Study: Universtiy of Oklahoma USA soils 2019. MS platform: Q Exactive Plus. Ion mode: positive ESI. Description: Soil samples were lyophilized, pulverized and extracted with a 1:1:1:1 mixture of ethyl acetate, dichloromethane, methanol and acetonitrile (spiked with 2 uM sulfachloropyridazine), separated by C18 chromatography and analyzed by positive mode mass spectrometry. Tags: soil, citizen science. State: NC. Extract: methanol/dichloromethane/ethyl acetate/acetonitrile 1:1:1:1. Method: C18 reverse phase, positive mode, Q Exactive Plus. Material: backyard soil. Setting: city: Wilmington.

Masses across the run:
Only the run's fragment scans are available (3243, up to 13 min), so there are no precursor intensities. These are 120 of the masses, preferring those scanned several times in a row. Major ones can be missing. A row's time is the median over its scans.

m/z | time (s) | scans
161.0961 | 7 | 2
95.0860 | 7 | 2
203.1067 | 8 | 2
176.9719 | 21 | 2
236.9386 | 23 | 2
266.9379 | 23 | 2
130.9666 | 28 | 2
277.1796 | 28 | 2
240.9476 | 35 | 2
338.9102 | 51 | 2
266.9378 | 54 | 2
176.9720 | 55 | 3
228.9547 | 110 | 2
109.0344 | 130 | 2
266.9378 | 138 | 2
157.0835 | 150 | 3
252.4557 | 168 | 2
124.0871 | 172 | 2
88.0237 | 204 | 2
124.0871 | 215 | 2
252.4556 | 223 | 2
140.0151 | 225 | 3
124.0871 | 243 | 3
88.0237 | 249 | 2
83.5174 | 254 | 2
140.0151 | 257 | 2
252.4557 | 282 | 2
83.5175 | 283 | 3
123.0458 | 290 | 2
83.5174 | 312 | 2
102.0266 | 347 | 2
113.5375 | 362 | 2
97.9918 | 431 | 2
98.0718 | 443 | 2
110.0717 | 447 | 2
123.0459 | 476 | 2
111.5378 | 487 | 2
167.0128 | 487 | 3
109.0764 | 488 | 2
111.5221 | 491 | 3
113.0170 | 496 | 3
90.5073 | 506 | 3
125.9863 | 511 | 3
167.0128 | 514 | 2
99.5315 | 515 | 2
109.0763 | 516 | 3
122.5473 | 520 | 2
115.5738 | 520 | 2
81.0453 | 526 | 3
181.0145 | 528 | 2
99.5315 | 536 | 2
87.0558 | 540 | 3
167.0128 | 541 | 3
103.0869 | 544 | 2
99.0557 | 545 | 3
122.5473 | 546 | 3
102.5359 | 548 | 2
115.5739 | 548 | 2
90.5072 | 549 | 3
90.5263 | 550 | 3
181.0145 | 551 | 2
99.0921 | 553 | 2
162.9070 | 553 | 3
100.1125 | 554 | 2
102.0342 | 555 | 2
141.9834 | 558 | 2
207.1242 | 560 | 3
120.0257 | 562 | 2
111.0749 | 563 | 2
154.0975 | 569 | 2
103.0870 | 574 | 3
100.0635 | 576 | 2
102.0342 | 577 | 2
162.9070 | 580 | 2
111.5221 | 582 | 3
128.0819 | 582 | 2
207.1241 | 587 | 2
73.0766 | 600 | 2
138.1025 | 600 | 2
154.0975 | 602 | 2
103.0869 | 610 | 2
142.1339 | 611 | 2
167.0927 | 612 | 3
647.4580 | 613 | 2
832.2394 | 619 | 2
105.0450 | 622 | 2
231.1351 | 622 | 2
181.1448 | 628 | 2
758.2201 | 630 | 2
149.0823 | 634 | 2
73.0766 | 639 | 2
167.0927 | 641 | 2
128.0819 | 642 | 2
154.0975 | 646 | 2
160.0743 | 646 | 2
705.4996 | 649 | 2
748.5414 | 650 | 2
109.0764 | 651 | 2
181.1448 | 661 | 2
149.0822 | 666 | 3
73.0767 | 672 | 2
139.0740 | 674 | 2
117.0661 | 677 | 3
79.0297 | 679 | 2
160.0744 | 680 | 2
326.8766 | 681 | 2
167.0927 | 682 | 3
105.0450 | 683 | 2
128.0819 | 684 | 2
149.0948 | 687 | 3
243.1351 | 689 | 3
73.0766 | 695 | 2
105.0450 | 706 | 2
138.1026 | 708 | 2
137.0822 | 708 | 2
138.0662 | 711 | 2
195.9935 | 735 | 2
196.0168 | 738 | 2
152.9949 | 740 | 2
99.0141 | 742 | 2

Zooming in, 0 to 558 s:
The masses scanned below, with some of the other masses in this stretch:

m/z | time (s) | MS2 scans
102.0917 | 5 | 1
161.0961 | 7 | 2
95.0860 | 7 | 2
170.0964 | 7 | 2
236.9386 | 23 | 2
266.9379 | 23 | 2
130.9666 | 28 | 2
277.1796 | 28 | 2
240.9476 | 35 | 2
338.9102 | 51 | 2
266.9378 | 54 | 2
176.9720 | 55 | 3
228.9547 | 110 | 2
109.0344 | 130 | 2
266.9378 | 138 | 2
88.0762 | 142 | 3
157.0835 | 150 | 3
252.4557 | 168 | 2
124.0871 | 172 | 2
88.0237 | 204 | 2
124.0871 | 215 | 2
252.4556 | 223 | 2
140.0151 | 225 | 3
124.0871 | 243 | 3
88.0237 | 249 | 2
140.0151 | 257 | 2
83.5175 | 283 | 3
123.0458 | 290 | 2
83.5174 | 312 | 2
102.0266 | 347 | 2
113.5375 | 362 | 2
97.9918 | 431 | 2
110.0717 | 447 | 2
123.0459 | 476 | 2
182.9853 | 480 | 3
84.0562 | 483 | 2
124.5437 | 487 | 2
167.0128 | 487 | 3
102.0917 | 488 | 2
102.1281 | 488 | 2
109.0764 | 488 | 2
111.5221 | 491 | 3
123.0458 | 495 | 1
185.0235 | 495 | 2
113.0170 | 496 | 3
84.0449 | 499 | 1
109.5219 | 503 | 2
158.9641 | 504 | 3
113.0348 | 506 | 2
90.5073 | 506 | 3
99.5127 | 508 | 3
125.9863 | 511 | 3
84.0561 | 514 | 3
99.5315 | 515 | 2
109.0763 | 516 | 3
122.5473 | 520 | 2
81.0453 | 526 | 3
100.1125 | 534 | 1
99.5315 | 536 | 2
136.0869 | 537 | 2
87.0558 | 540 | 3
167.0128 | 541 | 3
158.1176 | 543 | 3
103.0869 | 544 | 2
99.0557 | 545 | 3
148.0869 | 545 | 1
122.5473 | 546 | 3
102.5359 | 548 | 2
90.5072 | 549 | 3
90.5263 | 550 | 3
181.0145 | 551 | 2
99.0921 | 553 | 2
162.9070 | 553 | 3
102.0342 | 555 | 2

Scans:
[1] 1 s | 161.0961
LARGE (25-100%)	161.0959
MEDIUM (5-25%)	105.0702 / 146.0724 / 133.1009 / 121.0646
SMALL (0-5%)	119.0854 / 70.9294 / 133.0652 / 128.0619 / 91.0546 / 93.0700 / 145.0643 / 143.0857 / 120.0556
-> The ion is C11H13O+. Confidence 1.00.
Peak assignments: 91.0546 C7H7+ (C4H6O lost); 93.0700 C7H9+ (C4H4O lost); 105.0702 C8H9+ (C3H4O lost); 119.0854 C9H11+ (C2H2O lost); 121.0646 C8H9O+ (C3H4 lost); 133.0652 C9H9O+ (C2H4 lost); 133.1009 C10H13+ (CO lost); 143.0857 C11H11+ (H2O lost); 145.0643 C10H9O+ (CH4 lost); 146.0724 C10H10O+•; 161.0959 C11H13O+ (precursor)

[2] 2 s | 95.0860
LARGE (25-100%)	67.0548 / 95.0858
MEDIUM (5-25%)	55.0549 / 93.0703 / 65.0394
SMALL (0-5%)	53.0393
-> The ion is C7H11+. Confidence 1.00.
Peak assignments: 53.0393 C4H5+ (C3H6 lost); 55.0549 C4H7+ (C3H4 lost); 65.0394 C5H5+ (C2H6 lost); 67.0548 C5H7+ (C2H4 lost); 95.0858 C7H11+ (precursor)

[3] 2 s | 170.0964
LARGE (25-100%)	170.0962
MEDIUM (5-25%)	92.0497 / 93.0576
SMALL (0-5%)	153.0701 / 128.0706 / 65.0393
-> The ion is C12H12N+. Confidence 1.00. Class: Benzene and substituted derivatives.
Peak assignments: 92.0497 C6H6N+ (C6H6 lost); 93.0576 C6H7N+•; 153.0701 C12H9+ (NH3 lost); 170.0962 C12H12N+ (precursor)

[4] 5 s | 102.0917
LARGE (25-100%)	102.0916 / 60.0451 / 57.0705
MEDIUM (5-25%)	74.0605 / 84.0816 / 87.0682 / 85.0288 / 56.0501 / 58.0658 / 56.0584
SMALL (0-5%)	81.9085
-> The ion is C5H12NO+. Confidence 1.00.
Peak assignments: 56.0501 C3H6N+ (C2H6O lost); 57.0705 C4H9+ (CH3NO lost); 58.0658 C3H8N+ (C2H4O lost); 60.0451 C2H6NO+ (C3H6 lost); 74.0605 C3H8NO+ (C2H4 lost); 84.0816 C5H10N+ (H2O lost); 102.0916 C5H12NO+ (precursor)

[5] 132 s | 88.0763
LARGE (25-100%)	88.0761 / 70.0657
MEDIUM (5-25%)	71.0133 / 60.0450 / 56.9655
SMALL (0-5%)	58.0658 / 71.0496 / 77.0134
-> Ion C4H10NO+, likely [M+H]+ of C4H9NO; structure open. Confidence 0.91.
Peak assignments: 58.0658 C3H8N+ (CH2O lost); 60.0450 C2H6NO+ (C2H4 lost); 70.0657 C4H8N+ (H2O lost); 71.0496 C4H7O+ (NH3 lost); 88.0761 C4H10NO+ (precursor)
Structure candidates for C4H9NO [M+H]+, most likely first: N-ethylacetamide, CCNC(C)=O 0.43; 3-methylazetidin-2-ol, CC1CNC1O 0.06; 1-methylazetidin-2-ol, CN1CCC1O 0.06; 2-methylazetidin-2-ol, CC1(O)CCN1 0.04; not listed 0.41

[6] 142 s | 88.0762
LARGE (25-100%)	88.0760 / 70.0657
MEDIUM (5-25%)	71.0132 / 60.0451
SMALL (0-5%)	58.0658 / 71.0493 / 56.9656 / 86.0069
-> Ion C4H10NO+, likely [M+H]+ of C4H9NO; structure open. Confidence 0.90.
Peak assignments: 58.0658 C3H8N+ (CH2O lost); 60.0451 C2H6NO+ (C2H4 lost); 70.0657 C4H8N+ (H2O lost); 71.0493 C4H7O+ (NH3 lost); 88.0760 C4H10NO+ (precursor)
Structure candidates for C4H9NO [M+H]+, most likely first: N-ethylacetamide, CCNC(C)=O 0.43; 3-methylazetidin-2-ol, CC1CNC1O 0.06; 1-methylazetidin-2-ol, CN1CCC1O 0.06; 2-methylazetidin-2-ol, CC1(O)CCN1 0.04; not listed 0.41

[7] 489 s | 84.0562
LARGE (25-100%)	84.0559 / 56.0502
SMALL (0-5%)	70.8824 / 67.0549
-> The ion is C3H6N3+. Possibly formed in the source.

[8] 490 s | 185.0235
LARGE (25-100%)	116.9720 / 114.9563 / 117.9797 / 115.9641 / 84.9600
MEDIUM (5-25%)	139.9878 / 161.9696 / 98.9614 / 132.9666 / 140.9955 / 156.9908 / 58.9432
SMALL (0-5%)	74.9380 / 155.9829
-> Reads as inorganic or metal-containing ion. Confidence 0.80.

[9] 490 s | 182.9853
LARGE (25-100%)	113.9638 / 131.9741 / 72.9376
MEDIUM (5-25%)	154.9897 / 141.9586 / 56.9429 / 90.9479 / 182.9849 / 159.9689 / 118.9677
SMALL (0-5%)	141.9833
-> Reads as inorganic or metal-containing ion. Confidence 0.80.

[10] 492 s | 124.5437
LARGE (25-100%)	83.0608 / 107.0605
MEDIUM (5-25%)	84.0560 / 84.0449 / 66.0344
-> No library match. No confident formula.

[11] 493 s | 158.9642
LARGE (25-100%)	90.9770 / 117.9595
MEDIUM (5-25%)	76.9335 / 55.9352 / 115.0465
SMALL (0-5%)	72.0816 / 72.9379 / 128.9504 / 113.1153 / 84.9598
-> Reads as salt cluster ion. Confidence 0.80.

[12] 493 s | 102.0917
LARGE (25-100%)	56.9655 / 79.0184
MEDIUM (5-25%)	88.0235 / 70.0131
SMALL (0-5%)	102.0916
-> Best ion formula, uncertain: C5H12NO+. Another ion of the same compound would help confirm this. Some main peaks are unassigned, so the spectrum may be mixed.

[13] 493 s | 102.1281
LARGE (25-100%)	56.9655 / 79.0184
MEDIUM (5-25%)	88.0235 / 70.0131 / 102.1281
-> Best ion formula, uncertain: C6H16N+. This spectrum alone may not be enough to confirm it. Some main peaks are unassigned, so the spectrum may be mixed.

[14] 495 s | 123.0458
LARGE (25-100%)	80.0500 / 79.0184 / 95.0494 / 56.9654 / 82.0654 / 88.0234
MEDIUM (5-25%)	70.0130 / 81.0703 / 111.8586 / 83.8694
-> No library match. No confident formula. Small ions: 95.0494 C6H7O+, 79.0184 C5H3O+.

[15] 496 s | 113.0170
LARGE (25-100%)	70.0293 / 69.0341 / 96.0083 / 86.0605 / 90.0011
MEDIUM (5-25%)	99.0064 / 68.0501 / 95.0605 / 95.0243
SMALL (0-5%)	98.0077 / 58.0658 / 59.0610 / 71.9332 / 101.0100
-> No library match. No confident formula.

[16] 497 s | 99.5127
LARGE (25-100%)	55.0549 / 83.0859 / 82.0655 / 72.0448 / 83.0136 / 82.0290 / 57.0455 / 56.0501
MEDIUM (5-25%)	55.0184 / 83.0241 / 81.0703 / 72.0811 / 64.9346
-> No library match. No confident formula.

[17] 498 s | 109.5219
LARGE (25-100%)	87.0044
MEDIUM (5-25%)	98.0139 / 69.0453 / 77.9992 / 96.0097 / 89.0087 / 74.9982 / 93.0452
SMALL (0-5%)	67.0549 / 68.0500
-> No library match. No confident formula.

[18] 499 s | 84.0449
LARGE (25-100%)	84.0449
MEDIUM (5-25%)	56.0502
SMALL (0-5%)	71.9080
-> Ion C4H6NO+, likely [M+H]+ of C4H5NO; structure open. This scan alone may not settle the call. Confidence 0.75.
Peak assignments: 56.0502 C3H6N+ (CO lost); 84.0449 C4H6NO+ (precursor)

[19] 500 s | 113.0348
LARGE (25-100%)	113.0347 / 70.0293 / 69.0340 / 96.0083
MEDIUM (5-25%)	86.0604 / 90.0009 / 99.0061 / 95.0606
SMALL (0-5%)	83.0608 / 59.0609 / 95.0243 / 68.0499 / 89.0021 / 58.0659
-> [M+H]+ of C4H4N2O2; best candidate, uncertain: Uracil, O=c1cc[nH]c(=O)[nH]1.

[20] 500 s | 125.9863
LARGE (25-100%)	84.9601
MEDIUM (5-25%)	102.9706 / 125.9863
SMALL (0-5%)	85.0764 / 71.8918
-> Reads as inorganic or metal-containing ion. This scan alone may not settle the call. Confidence 0.69.

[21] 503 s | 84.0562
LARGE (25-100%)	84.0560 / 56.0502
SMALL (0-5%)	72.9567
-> Best ion formula, uncertain: C3H6N3+. This scan alone may not settle the call.

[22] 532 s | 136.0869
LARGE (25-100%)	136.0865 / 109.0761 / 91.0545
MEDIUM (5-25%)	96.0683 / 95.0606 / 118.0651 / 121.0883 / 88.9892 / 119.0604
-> The ion is C7H10N3+. Confidence 1.00.
Peak assignments: 95.0606 C5H7N2+ (C2H3N lost); 109.0761 C6H9N2+ (HCN lost); 119.0604 C7H7N2+ (NH3 lost); 136.0865 C7H10N3+ (precursor)

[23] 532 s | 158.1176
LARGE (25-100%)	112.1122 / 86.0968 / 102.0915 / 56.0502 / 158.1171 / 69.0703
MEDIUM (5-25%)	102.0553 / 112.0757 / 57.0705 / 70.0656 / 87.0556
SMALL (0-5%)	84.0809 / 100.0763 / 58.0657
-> Ion C8H16NO2+, likely [M+H]+ of C8H15NO2; structure open. Confidence 0.86.
Peak assignments: 56.0502 C3H6N+; 57.0705 C4H9+; 69.0703 C5H9+ (C3H7NO2 lost); 70.0656 C4H8N+ (C4H8O2 lost); 86.0968 C5H12N+ (C3H4O2 lost); 102.0553 C4H8NO2+ (C4H8 lost); 102.0915 C5H12NO+ (C3H4O lost); 112.0757 C6H10NO+ (C2H6O lost); 112.1122 C7H14N+ (CH2O2 lost); 158.1171 C8H16NO2+ (precursor)
Structure candidates for C8H15NO2 [M+H]+, most likely first: 2-(ethenylamino)-4-methylpentanoic acid, C=CNC(CC(C)C)C(=O)O 0.13; 2-methyl-4-(2-methylpropyl)-1,3-oxazolidin-5-one, CC(C)CC1NC(C)OC1=O 0.04; not listed 0.83

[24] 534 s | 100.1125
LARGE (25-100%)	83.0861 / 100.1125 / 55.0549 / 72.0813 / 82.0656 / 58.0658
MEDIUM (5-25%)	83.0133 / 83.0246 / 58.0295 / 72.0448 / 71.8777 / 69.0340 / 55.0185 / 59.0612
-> Ion C6H14N+, likely [M+H]+ of C6H13N; structure open. Confidence 0.95. Class: Organonitrogen compounds.
Peak assignments: 55.0549 C4H7+ (C2H7N lost); 58.0658 C3H8N+ (C3H6 lost); 72.0813 C4H10N+ (C2H4 lost); 83.0861 C6H11+ (NH3 lost); 100.1125 C6H14N+ (precursor)

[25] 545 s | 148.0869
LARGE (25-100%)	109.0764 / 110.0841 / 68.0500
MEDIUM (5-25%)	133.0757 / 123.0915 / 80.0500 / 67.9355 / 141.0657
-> The ion is C8H10N3+. Confidence 0.96.
Peak assignments: 68.0500 C4H6N+ (C4H4N2 lost); 80.0500 C5H6N+ (C3H4N2 lost); 109.0764 C6H9N2+ (C2HN lost)

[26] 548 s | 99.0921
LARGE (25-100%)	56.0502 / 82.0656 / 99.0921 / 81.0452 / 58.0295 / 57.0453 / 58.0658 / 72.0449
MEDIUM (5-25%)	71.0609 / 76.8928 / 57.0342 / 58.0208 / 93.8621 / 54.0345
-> The ion is C5H11N2+. Confidence 0.99.
Peak assignments: 54.0345 C3H4N+ (C2H7N lost); 56.0502 C3H6N+ (C2H5N lost); 57.0453 C2H5N2+ (C3H6 lost); 58.0658 C3H8N+ (C2H3N lost); 71.0609 C3H7N2+ (C2H4 lost); 82.0656 C5H8N+ (NH3 lost); 99.0921 C5H11N2+ (precursor)

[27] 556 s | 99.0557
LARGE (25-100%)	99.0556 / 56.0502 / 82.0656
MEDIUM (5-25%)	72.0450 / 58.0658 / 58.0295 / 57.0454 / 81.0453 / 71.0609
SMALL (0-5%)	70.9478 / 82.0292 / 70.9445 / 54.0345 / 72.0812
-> The ion is C4H7N2O+. Confidence 1.00.
Peak assignments: 54.0345 C3H4N+ (CH3NO lost); 56.0502 C3H6N+ (HNCO lost); 57.0454 C2H5N2+ (C2H2O lost); 58.0295 C2H4NO+ (C2H3N lost); 71.0609 C3H7N2+ (CO lost); 72.0450 C3H6NO+ (HCN lost); 81.0453 C4H5N2+ (H2O lost); 82.0292 C4H4NO+ (NH3 lost); 99.0556 C4H7N2O+ (precursor)

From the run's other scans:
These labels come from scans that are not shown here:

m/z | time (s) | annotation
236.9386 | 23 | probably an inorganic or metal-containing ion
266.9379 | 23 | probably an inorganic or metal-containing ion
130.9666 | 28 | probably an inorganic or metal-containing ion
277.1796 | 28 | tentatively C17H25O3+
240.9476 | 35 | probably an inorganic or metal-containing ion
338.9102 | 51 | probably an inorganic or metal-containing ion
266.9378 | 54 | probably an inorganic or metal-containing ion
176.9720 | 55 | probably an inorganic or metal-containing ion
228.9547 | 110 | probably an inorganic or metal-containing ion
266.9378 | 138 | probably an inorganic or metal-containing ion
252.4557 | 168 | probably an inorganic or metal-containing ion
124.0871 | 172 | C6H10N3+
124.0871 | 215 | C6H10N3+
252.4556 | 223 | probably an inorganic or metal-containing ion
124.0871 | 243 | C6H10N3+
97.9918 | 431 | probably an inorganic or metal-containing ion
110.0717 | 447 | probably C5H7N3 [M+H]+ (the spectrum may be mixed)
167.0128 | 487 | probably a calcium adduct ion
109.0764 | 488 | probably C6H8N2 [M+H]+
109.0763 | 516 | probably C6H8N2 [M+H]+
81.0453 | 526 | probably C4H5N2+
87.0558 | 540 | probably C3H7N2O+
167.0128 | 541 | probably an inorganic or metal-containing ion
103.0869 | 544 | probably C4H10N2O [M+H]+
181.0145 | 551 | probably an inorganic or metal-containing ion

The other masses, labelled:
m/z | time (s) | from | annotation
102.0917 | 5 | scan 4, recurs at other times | C5H12NO+ (perhaps background, or a peak's tail)
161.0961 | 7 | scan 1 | C11H13O+
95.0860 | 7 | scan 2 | C7H11+
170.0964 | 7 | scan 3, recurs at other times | C12H12N+ (perhaps background, or a peak's tail)
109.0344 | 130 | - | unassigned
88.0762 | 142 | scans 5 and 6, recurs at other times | probably C4H9NO [M+H]+ (perhaps background, or a peak's tail)
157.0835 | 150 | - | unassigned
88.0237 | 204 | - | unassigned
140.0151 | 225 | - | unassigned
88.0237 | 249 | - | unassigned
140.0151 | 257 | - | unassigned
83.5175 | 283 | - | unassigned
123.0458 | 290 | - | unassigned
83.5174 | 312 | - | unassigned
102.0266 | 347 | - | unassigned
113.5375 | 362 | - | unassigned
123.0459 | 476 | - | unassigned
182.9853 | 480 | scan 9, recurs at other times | probably an inorganic or metal-containing ion (perhaps background, or a peak's tail)
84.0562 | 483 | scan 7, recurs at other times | probably C3H6N3+ (perhaps background, or a peak's tail)
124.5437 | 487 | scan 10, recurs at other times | unassigned (perhaps background, or a peak's tail)
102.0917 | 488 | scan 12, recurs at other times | tentatively C5H12NO+ (the spectrum may be mixed) (perhaps background, or a peak's tail)
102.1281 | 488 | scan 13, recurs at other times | tentatively C6H16N+ (the spectrum may be mixed) (perhaps background, or a peak's tail)
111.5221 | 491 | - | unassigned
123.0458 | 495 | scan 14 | unassigned
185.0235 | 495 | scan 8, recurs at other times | probably an inorganic or metal-containing ion (perhaps background, or a peak's tail)
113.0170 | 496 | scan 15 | unassigned
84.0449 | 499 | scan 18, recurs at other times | probably C4H5NO [M+H]+ (perhaps background, or a peak's tail)
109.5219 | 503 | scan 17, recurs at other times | unassigned (perhaps background, or a peak's tail)
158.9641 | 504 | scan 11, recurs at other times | probably a salt cluster ion (perhaps background, or a peak's tail)
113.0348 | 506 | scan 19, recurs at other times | tentatively Uracil, C4H4N2O2 [M+H]+ (perhaps background, or a peak's tail)
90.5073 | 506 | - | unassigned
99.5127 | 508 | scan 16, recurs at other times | unassigned (perhaps background, or a peak's tail)
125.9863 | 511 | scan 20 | probably an inorganic or metal-containing ion
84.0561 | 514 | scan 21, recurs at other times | tentatively C3H6N3+ (perhaps background, or a peak's tail)
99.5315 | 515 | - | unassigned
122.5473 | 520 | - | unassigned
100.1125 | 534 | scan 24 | probably C6H13N [M+H]+
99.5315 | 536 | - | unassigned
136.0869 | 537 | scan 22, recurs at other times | C7H10N3+ (perhaps background, or a peak's tail)
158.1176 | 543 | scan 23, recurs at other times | probably C8H15NO2 [M+H]+ (perhaps background, or a peak's tail)
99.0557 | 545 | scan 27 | C4H7N2O+
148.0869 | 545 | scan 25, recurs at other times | C8H10N3+ (perhaps background, or a peak's tail)
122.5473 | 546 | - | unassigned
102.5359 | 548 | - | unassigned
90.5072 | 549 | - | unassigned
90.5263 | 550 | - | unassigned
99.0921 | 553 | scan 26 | C5H11N2+
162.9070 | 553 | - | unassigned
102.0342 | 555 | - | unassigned